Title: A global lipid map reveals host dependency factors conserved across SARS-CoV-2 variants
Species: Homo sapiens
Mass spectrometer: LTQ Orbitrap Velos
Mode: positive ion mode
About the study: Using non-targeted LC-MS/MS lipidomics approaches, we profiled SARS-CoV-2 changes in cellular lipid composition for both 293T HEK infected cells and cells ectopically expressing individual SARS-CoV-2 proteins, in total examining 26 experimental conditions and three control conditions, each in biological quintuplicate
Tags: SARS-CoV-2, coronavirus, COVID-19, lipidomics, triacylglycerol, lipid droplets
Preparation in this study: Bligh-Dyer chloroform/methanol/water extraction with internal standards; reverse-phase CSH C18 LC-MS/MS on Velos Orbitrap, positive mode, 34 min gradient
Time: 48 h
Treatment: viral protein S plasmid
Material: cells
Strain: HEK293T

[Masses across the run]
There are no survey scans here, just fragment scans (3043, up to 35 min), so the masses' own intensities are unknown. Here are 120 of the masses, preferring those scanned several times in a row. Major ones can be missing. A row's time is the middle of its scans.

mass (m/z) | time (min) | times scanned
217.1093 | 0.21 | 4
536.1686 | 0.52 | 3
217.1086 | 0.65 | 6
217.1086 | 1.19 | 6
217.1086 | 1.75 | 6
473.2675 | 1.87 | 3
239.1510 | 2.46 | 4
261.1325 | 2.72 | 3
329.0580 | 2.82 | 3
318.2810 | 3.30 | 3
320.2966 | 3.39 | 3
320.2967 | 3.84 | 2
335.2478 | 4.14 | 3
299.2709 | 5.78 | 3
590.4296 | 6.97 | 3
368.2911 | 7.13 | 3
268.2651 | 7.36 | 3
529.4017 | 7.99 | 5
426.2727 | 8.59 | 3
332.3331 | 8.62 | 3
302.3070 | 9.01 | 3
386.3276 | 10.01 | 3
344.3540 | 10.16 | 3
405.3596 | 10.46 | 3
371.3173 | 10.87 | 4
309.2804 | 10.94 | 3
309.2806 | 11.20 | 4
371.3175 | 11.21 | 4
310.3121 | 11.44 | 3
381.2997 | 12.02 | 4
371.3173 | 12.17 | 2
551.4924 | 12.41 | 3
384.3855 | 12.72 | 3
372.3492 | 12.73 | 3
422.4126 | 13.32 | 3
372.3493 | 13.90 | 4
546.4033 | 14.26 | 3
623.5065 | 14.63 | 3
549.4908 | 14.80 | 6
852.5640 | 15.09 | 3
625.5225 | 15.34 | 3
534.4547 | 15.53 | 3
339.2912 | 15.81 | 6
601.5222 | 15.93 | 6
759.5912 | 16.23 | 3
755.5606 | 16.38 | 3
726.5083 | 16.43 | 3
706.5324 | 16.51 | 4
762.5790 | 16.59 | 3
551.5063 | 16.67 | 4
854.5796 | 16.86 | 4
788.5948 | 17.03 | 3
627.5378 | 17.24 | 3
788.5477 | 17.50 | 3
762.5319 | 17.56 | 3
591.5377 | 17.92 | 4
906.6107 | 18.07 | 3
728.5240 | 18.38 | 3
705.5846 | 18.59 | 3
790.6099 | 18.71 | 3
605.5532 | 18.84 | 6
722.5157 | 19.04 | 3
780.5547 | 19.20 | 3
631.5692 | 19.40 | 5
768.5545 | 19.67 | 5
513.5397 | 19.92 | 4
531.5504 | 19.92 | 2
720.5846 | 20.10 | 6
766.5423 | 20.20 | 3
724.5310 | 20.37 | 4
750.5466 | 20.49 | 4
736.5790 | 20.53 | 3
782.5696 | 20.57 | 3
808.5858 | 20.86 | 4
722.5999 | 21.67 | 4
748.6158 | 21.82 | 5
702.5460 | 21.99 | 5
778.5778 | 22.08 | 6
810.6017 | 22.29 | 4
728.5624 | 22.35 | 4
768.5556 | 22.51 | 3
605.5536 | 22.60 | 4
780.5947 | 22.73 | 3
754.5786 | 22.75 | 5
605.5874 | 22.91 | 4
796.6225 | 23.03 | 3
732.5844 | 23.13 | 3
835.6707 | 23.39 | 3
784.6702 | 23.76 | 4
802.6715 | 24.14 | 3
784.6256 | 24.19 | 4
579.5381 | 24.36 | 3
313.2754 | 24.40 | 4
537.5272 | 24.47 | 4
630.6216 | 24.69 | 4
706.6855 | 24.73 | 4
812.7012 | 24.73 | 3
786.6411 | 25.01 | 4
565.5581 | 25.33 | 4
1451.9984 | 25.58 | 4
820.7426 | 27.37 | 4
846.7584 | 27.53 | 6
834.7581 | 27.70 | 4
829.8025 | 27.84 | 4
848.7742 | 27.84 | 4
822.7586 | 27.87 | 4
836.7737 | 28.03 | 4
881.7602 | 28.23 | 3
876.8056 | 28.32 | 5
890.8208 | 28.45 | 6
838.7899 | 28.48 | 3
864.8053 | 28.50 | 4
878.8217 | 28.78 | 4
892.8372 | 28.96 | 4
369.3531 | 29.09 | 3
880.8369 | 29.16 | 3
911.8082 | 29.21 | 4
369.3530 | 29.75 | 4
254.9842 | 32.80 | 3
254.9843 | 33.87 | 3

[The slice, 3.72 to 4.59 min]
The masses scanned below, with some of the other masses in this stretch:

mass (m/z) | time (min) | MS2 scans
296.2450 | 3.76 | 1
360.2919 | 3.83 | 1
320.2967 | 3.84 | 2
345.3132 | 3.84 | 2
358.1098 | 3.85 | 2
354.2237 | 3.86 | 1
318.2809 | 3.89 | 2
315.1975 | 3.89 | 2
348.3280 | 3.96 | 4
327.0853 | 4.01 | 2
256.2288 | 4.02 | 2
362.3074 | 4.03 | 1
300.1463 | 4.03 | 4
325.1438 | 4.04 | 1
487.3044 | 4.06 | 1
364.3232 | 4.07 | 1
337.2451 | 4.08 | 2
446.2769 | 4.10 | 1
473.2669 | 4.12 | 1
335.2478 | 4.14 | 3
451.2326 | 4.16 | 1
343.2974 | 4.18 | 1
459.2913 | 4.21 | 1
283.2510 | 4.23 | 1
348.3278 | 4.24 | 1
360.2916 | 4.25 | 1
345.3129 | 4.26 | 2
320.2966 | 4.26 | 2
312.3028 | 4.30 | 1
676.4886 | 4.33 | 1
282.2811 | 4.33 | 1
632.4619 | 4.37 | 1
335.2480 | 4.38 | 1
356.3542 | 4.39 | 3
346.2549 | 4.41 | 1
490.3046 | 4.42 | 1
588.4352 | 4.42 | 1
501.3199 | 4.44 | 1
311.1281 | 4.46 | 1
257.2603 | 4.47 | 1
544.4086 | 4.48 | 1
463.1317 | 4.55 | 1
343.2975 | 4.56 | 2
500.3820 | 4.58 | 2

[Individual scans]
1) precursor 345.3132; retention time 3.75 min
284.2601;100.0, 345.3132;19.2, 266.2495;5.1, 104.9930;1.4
Best ion formula, uncertain: C19H41N2O3+. (p = 0.54).
Possible structures for C19H40N2O3 [M+H]+ (probability):
  C[N+](C)([O-])CCCNC(=O)CCCCCCCCCCCCCO (in silico), p=13%
  other, p=87%
Assigned peaks:
  345.3132 precursor
  284.2601 C17H34NO2+
  266.2495 C17H32NO+

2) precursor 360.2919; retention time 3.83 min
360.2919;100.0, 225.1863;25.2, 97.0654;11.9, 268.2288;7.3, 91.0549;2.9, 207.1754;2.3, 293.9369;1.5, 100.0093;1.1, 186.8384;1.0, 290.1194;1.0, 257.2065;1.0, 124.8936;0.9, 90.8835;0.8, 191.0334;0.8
The ion is C23H38NO2+. (p = 0.99). Class: Benzene and substituted derivatives.
Assigned peaks:
  360.2919 precursor
  268.2288 C16H30NO2+
  225.1863 C14H25O2+
  207.1754 C14H23O+
  97.0654 C6H9O+
  91.0549 C7H7+

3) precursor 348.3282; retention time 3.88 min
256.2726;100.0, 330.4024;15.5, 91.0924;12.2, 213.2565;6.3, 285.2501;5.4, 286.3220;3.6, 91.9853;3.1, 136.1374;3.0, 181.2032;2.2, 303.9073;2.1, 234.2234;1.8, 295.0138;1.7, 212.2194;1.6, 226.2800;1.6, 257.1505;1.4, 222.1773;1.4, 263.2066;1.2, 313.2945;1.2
The ion is C23H42NO+. A better scan would help confirm this. Some main peaks are unassigned, so the spectrum may be mixed.

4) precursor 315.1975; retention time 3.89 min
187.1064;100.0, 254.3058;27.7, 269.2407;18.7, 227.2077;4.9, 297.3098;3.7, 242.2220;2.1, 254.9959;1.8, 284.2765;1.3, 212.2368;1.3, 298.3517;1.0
Best ion formula, uncertain: C20H27O3+. A better scan would help confirm this. Some main peaks are unassigned, so the spectrum may be mixed.

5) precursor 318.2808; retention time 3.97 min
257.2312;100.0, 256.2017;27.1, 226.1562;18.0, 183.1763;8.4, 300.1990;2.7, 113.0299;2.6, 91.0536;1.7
Best ion formula, uncertain: C21H36NO+. Some main peaks are unassigned, so the spectrum may be mixed.

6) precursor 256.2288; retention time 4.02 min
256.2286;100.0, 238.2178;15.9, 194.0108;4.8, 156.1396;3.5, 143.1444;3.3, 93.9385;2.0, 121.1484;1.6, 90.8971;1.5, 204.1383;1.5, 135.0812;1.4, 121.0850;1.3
Best ion formula, uncertain: C15H30NO2+. (p = 0.78).
Assigned peaks:
  256.2286 precursor
  238.2178 C15H28NO+
  156.1396 C9H18NO+
  143.1444 C9H19O+
  135.0812 C9H11O+

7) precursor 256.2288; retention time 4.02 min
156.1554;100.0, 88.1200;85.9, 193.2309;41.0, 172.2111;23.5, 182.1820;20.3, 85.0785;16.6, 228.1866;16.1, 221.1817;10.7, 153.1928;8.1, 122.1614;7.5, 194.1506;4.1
Best ion formula, uncertain: C15H30NO2+. A better scan would help confirm this. Some main peaks are unassigned, so the spectrum may be mixed.

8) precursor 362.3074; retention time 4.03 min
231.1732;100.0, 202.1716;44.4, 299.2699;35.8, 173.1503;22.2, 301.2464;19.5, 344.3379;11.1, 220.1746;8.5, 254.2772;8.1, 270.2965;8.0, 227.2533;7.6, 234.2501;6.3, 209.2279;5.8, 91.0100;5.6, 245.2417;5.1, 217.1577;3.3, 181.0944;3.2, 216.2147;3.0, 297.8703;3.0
Best ion formula, uncertain: C23H40NO2+.

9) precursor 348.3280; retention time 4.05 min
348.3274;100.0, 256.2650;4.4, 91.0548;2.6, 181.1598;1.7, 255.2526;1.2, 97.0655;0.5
C23H42NO+; most likely C23H42NO as [M]+. No structure assigned. (p = 0.85). Class: Benzene and substituted derivatives.
Possible structures for C23H42NO [M]+ (probability):
  C[N+](C)(CCCCCCCCCCCCCCO)Cc1ccccc1 (in silico), p=16%
  other, p=84%
Assigned peaks:
  348.3274 precursor
  256.2650 C16H34NO+
  181.1598 C12H21O+
  97.0655 C6H9O+
  91.0548 C7H7+

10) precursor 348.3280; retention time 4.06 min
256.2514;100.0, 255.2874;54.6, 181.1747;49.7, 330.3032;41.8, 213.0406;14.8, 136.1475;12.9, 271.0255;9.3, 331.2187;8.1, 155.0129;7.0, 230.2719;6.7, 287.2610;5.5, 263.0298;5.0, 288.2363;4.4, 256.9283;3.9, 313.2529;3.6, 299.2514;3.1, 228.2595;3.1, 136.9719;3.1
The ion is C23H42NO+. A better scan would help confirm this. Some main peaks are unassigned, so the spectrum may be mixed.

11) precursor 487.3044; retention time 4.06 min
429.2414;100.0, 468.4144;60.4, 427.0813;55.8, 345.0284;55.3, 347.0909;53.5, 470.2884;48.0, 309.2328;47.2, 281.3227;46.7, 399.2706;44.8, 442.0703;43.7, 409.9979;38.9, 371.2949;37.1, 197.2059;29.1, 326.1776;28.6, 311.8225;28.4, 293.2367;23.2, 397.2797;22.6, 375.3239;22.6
Best ion formula, uncertain: C24H43N2O8+. This ion alone may not settle the call. Some main peaks are unassigned, so the spectrum may be mixed.

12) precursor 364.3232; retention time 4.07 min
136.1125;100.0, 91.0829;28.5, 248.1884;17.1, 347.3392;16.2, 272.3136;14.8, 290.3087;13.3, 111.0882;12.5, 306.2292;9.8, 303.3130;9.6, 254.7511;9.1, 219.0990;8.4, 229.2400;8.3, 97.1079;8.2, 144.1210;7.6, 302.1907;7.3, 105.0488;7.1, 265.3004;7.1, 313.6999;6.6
Best ion formula, uncertain: C23H42NO2+. Some main peaks are unassigned, so the spectrum may be mixed.

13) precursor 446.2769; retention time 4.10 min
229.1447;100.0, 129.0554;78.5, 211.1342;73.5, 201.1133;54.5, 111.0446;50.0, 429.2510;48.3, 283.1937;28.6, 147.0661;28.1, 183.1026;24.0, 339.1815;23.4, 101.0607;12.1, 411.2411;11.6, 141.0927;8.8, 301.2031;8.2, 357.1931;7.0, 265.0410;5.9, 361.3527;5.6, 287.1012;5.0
C22H40NO8+; most likely C22H36O8 as [M+NH4]+. No structure assigned. (p = 0.89).
Possible structures for C22H36O8 [M+NH4]+ (probability):
  O=C1CCCCC(=O)OCCCCOC(=O)CCCCC(=O)OCCCCCCO1 (in silico), p=9%
  CC1(C)COC(=O)CCCCC(=O)OCC(C)(C)COC(=O)CCCCC(=O)OC1, p=4%
  O=C1CCCCCCC(=O)OCCCCOC(=O)CCCCC(=O)OCCCCO1 (in silico), p=3%
  other, p=84%
Assigned peaks:
  429.2510 C22H37O8+
  411.2411 C22H35O7+
  357.1931 C18H29O7+
  301.2031 C16H29O5+
  229.1447 C12H21O4+
  211.1342 C12H19O3+
  201.1133 C10H17O4+
  183.1026 C10H15O3+
  147.0661 C6H11O4+
  141.0927 C8H13O2+
  129.0554 C6H9O3+
  111.0446 C6H7O2+
  101.0607 C5H9O2+

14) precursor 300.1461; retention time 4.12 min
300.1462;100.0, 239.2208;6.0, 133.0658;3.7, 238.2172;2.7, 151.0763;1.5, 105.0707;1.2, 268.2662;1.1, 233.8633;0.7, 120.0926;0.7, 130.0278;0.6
Fragments with one fitting formula: 151.0763 C9H11O2+, 105.0707 C8H9+.

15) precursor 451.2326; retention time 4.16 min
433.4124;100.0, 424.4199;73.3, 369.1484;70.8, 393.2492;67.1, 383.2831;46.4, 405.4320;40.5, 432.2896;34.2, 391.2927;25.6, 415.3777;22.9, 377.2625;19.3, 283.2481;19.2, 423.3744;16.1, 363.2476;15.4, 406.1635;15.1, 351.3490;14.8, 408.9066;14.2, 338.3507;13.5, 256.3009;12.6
Comes out with scan 13, and the two masses fit one molecule, C22H36O8, as [M+NH4]+ there and [M+Na]+ here. The ion is then C22H36NaO8+.

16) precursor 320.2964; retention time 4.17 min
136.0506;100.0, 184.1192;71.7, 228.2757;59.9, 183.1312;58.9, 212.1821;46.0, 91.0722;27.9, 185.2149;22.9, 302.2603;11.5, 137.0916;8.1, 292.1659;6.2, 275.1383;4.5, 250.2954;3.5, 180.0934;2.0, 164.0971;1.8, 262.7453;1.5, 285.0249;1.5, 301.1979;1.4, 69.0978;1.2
Best ion formula, uncertain: C21H38NO+. A better scan would help confirm this. Some main peaks are unassigned, so the spectrum may be mixed.

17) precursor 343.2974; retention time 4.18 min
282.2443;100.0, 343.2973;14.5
The ion is C19H39N2O3+. A better scan would help confirm this. (p = 0.98).
Assigned peaks:
  343.2973 precursor
  282.2443 C17H32NO2+

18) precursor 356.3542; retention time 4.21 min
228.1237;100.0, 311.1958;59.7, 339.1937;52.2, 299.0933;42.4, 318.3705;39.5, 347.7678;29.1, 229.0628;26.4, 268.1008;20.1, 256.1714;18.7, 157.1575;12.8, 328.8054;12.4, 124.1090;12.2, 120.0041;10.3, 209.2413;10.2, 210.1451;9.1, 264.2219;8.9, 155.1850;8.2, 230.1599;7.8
Best ion formula, uncertain: C22H46NO2+. Some main peaks are unassigned, so the spectrum may be mixed.

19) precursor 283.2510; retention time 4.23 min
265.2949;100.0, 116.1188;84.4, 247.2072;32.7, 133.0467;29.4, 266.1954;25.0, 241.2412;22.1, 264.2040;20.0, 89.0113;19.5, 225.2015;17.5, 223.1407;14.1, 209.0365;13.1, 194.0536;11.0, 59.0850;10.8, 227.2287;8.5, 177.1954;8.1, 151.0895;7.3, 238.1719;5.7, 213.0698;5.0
Precursor loses C2H2O to 241.2412. Fragments with one fitting formula: 116.1188 C5H14N3+.

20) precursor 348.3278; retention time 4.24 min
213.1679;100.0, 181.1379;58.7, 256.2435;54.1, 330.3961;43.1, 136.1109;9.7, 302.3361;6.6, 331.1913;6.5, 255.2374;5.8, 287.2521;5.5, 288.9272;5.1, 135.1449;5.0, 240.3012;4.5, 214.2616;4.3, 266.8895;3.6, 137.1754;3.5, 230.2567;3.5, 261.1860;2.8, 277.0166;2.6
Best ion formula, uncertain: C23H42NO+. Some main peaks are unassigned, so the spectrum may be mixed.

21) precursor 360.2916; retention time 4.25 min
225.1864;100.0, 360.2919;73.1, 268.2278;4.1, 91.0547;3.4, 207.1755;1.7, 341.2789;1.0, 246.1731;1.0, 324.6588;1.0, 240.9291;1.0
The ion is C23H38NO2+. (p = 0.95). Class: Benzene and substituted derivatives.
Assigned peaks:
  360.2919 precursor
  268.2278 C16H30NO2+
  225.1864 C14H25O2+

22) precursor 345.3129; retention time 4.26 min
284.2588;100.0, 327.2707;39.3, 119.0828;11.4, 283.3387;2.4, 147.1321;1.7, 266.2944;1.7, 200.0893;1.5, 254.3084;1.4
Best ion formula, uncertain: C19H41N2O3+. A better scan would help confirm this.

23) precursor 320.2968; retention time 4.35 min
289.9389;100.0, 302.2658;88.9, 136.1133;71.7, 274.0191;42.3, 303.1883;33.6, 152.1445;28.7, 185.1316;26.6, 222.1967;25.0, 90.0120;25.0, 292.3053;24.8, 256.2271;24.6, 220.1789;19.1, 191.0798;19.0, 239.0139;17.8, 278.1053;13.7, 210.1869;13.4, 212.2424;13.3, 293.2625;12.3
Best ion formula, uncertain: C21H38NO+. A better scan would help confirm this. Some main peaks are unassigned, so the spectrum may be mixed.

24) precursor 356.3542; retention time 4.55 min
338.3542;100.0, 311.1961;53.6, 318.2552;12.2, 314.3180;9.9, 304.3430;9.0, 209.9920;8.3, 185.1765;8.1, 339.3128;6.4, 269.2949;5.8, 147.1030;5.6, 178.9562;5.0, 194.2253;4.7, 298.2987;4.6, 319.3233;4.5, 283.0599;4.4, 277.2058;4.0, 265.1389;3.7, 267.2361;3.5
Best ion formula, uncertain: C22H46NO2+. Some main peaks are unassigned, so the spectrum may be mixed.

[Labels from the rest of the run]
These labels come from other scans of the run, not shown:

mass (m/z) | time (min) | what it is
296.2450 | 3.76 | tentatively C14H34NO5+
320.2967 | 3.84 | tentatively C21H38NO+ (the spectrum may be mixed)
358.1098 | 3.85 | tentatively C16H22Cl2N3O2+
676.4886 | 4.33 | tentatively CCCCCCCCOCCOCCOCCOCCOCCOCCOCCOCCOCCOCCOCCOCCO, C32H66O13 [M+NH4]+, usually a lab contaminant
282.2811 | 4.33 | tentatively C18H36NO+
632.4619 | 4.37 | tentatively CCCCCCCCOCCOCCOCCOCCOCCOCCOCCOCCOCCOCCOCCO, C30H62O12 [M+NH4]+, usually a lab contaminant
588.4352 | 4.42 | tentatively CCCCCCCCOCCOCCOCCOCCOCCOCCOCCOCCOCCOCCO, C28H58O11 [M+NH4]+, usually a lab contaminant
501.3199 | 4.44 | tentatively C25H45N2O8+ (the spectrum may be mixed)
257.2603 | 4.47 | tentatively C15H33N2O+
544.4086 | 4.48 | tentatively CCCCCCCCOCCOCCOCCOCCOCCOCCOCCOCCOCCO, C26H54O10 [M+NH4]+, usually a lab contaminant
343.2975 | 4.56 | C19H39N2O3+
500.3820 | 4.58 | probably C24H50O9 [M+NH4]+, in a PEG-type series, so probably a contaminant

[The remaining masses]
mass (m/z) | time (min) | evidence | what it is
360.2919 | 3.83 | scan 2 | C23H38NO2+
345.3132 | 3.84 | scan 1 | tentatively C19H41N2O3+
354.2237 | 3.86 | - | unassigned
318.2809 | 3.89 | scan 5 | tentatively C21H36NO+ (the spectrum may be mixed)
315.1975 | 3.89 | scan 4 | tentatively C20H27O3+ (the spectrum may be mixed)
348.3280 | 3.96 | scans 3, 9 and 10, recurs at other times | probably C23H42NO [M]+ (perhaps background, or a peak's tail)
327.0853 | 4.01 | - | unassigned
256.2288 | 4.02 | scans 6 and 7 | tentatively C15H30NO2+
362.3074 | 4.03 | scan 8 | tentatively C23H40NO2+
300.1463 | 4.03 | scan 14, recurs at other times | unassigned (perhaps background, or a peak's tail)
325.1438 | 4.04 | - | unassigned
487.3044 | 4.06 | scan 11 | tentatively C24H43N2O8+ (the spectrum may be mixed)
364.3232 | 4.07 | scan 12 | tentatively C23H42NO2+ (the spectrum may be mixed)
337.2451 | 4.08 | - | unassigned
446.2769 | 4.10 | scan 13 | probably C22H36O8 [M+NH4]+
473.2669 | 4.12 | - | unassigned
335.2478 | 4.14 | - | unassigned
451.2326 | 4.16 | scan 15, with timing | probably [M+Na]+ of the molecule that gives 446.2769 (C22H36O8)
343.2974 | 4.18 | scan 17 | probably C19H39N2O3+
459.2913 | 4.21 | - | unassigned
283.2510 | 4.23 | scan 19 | unassigned
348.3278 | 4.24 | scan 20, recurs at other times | tentatively C23H42NO+ (the spectrum may be mixed) (perhaps background, or a peak's tail)
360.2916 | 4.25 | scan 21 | C23H38NO2+
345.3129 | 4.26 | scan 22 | tentatively C19H41N2O3+
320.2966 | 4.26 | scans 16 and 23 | tentatively C21H38NO+ (the spectrum may be mixed)
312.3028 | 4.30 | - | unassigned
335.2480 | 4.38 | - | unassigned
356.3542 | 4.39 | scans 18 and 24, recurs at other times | tentatively C22H46NO2+ (the spectrum may be mixed) (perhaps background, or a peak's tail)
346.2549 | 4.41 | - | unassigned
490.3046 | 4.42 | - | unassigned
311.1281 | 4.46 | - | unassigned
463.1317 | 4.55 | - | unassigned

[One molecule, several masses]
- At 4.10 min, 2 masses probably come from one molecule, C22H36O8: 446.2769 [M+NH4]+ and 451.2326 [M+Na]+.